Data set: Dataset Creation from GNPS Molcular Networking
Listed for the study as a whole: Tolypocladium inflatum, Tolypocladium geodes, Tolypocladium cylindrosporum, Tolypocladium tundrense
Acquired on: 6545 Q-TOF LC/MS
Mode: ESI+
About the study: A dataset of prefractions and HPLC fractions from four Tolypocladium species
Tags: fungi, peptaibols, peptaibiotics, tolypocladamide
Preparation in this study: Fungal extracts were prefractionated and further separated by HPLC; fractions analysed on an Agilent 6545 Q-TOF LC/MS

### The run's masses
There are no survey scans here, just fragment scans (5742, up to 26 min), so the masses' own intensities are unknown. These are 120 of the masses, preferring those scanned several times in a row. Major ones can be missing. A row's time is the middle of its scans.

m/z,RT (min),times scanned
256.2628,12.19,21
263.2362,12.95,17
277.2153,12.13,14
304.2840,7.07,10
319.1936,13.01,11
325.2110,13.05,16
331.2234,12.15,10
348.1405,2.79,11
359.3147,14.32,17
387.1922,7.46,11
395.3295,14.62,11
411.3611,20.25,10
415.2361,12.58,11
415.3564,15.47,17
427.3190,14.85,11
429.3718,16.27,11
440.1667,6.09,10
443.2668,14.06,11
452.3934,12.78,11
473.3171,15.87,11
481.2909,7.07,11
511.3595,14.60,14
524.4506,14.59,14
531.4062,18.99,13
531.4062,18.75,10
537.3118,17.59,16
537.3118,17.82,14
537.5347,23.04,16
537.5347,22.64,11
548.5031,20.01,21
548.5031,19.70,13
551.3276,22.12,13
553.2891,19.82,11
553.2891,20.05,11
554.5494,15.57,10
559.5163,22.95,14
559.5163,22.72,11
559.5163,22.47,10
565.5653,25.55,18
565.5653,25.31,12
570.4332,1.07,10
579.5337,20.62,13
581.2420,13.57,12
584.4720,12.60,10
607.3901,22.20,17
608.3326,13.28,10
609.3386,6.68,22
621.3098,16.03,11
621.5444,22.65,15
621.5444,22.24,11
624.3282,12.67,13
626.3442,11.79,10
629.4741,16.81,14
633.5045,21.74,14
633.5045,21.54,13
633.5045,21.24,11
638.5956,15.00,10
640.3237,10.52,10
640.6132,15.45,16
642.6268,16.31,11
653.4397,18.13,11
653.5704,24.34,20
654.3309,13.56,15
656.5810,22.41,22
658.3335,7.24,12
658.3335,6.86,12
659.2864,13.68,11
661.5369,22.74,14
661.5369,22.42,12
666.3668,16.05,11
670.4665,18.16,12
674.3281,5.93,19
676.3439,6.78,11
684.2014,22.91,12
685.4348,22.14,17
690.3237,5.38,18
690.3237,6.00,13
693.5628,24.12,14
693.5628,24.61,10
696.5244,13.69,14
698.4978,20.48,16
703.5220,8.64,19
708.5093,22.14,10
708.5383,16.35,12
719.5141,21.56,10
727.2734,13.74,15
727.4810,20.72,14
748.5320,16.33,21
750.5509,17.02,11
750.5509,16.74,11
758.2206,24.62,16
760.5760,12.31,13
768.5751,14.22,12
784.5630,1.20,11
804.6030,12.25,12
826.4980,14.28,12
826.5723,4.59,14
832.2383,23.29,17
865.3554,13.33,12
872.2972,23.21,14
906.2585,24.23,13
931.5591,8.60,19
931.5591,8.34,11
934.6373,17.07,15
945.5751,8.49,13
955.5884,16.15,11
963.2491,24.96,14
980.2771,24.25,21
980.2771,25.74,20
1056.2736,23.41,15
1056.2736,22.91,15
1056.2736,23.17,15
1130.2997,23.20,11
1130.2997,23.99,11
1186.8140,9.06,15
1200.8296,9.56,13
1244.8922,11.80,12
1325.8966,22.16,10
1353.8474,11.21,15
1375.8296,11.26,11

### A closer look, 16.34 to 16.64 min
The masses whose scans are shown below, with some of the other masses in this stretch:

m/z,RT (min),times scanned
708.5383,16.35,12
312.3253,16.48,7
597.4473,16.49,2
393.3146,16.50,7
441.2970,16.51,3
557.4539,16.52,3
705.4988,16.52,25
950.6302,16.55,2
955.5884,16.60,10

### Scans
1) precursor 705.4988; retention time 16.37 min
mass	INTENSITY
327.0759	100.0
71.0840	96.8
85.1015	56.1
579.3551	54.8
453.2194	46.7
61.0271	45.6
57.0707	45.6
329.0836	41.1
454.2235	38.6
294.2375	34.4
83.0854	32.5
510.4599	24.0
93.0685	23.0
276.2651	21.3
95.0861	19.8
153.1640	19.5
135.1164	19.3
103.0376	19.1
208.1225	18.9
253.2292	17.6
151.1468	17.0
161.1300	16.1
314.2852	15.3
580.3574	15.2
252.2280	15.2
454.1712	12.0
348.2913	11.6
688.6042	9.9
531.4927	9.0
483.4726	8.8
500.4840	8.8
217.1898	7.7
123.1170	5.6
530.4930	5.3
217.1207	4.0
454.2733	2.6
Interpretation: Small ions: 153.1640 C11H21+, 135.1164 C10H15+, 123.1170 C9H15+, 95.0861 C7H11+, 85.1015 C6H13+, 83.0854 C6H11+, 57.0707 C4H9+.

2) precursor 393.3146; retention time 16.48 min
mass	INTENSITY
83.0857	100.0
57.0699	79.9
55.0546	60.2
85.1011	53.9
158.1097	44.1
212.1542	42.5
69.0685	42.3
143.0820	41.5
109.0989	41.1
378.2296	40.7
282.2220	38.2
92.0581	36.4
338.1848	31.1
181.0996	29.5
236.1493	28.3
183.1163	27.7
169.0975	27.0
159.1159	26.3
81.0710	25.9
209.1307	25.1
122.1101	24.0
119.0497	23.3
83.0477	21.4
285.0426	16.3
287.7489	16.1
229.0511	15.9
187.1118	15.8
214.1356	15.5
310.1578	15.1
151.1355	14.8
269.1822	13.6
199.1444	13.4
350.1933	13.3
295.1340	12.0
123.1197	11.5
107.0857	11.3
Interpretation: Small ions: 159.1159 C12H15+, 107.0857 C8H11+, 85.1011 C6H13+, 83.0857 C6H11+, 57.0699 C4H9+, 55.0546 C4H7+.

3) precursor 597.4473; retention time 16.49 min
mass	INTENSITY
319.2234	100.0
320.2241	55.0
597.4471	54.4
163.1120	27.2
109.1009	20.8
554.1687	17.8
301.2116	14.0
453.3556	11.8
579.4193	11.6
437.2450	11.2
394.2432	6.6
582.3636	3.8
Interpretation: Candidate ion formulas, none certain: C33H61N2O7+, score 0.17. Small ions: 163.1120 C11H15O+, 109.1009 C8H13+.

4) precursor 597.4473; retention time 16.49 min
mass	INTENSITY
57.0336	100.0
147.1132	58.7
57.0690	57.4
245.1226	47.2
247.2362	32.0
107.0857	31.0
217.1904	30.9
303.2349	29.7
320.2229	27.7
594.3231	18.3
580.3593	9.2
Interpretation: Small ions: 107.0857 C8H11+, 57.0690 C4H9+, 57.0336 C3H5O+.

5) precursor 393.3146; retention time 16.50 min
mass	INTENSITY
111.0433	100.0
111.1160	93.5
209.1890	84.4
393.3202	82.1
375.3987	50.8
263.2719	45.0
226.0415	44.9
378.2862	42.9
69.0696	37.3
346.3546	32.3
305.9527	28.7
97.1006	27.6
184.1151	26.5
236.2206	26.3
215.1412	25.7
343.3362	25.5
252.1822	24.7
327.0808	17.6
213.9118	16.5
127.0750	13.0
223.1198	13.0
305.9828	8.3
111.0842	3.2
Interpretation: Small ions: 111.1160 C8H15+, 97.1006 C7H13+, 69.0696 C5H9+.

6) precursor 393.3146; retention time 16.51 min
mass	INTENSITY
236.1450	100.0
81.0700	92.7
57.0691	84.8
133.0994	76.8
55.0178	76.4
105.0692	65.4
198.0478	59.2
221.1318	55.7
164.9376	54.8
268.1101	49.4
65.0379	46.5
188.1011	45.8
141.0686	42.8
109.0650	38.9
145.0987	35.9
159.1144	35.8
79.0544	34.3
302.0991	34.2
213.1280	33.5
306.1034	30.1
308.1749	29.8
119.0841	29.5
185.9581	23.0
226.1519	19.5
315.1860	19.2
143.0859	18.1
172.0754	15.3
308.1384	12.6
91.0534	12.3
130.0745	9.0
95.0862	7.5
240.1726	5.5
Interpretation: Small ions: 143.0859 C11H11+, 109.0650 C7H9O+, 105.0692 C8H9+, 95.0862 C7H11+, 91.0534 C7H7+, 81.0700 C6H9+, 79.0544 C6H7+, 65.0379 C5H5+, 57.0691 C4H9+, 55.0178 C3H3O+.

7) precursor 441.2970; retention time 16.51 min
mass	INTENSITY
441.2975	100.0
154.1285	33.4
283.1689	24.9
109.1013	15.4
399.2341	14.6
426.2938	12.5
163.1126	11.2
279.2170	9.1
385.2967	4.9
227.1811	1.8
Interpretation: Best ion formula, uncertain: C26H42NaO4+. This ion alone may not settle the call.

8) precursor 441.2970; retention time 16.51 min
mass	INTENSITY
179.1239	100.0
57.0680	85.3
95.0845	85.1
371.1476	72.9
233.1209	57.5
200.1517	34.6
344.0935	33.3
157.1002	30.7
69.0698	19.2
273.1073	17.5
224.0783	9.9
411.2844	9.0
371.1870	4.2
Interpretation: Composition C26H42NaO4+; not identified further. This ion alone may not settle the call. Some main peaks are unassigned, so the spectrum may be mixed.

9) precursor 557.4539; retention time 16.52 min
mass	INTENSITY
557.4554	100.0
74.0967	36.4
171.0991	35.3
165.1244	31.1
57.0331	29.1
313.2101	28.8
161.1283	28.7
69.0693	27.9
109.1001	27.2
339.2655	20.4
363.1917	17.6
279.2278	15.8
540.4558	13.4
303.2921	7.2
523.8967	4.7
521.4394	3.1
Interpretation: Small ions: 74.0967 C4H12N+, 69.0693 C5H9+, 57.0331 C3H5O+.

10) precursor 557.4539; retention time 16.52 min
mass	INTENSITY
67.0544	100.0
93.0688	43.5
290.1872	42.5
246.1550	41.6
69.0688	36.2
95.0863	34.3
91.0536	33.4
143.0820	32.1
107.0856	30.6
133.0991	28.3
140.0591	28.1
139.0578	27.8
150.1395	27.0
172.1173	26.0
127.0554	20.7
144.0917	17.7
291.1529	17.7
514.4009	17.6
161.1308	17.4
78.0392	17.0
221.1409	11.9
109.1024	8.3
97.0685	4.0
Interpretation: Small ions: 107.0856 C8H11+, 95.0863 C7H11+, 91.0536 C7H7+, 69.0688 C5H9+, 67.0544 C5H7+. Possible markers: 91.0536 (benzyl or tropylium).

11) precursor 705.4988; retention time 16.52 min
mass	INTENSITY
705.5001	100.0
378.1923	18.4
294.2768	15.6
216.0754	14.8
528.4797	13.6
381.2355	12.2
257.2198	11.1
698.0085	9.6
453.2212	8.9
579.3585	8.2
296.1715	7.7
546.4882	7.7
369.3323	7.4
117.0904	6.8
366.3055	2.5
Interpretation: Best ion formula, uncertain: C45H70O4P+. A better scan would help confirm this.

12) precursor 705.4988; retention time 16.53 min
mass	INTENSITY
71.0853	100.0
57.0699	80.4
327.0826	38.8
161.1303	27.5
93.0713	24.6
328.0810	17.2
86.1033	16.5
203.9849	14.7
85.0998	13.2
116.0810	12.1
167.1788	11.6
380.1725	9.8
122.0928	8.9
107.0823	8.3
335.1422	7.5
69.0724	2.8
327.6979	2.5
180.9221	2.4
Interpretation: Best ion formula, uncertain: C45H70O4P+. A better scan would help confirm this. (p = 0.71).
Possible structures for C45H69O4P [M+H]+ (probability): tris(4-nonylphenyl) phosphate, CCCCCCCCCc1ccc(OP(=O)(Oc2ccc(CCCCCCCCC)cc2)Oc2ccc(CCCCCCCCC)cc2)cc1: 0.05 | tris(2-nonylphenyl) phosphate, CCCCCCCCCc1ccccc1OP(=O)(Oc1ccccc1CCCCCCCCC)Oc1ccccc1CCCCCCCCC: 0.05 | none of these: 0.90
Fragment ions: m/z 57.0699 C4H9+ | m/z 71.0853 C5H11+ | m/z 167.1788 C12H23+

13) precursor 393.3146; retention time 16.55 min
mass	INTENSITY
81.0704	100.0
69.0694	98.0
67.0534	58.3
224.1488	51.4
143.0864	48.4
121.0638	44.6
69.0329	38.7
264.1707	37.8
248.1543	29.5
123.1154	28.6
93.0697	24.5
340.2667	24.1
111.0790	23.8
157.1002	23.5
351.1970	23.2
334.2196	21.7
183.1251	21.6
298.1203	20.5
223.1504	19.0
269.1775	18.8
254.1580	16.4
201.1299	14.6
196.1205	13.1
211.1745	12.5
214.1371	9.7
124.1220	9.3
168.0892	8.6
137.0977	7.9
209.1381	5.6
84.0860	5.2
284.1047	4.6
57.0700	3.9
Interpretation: Best ion formula, uncertain: C28H41O+. (p = 0.57).
Fragment ions: m/z 67.0534 C5H7+ | m/z 69.0329 C4H5O+ | m/z 69.0694 C5H9+ | m/z 81.0704 C6H9+ | m/z 93.0697 C7H9+ | m/z 121.0638 C8H9O+ | m/z 143.0864 C11H11+ | m/z 157.1002 C12H13+ | m/z 248.1543 C19H20+•

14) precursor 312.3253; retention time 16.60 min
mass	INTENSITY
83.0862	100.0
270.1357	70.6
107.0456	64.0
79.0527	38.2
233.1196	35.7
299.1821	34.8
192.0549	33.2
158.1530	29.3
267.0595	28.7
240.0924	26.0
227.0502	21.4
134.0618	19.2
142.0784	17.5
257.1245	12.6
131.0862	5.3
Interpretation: Small ions: 83.0862 C6H11+.

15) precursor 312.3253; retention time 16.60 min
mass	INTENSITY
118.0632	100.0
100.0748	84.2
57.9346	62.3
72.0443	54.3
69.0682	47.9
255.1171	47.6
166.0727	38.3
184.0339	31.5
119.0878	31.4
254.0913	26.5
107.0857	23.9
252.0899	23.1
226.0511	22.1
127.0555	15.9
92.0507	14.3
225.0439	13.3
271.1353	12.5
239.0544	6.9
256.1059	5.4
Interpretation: Small ions: 107.0857 C8H11+, 72.0443 C3H6NO+.

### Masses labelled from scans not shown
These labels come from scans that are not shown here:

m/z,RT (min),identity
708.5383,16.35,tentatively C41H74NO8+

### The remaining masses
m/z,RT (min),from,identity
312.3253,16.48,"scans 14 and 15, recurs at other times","not assigned (perhaps background, or a peak's tail)"
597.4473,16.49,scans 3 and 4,not assigned
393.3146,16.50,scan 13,tentatively C28H41O+
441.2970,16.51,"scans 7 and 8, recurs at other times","tentatively C26H42NaO4+ (perhaps background, or a peak's tail)"
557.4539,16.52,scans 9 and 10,not assigned
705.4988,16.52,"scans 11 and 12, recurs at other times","tentatively C45H70O4P+ (perhaps background, or a peak's tail)"
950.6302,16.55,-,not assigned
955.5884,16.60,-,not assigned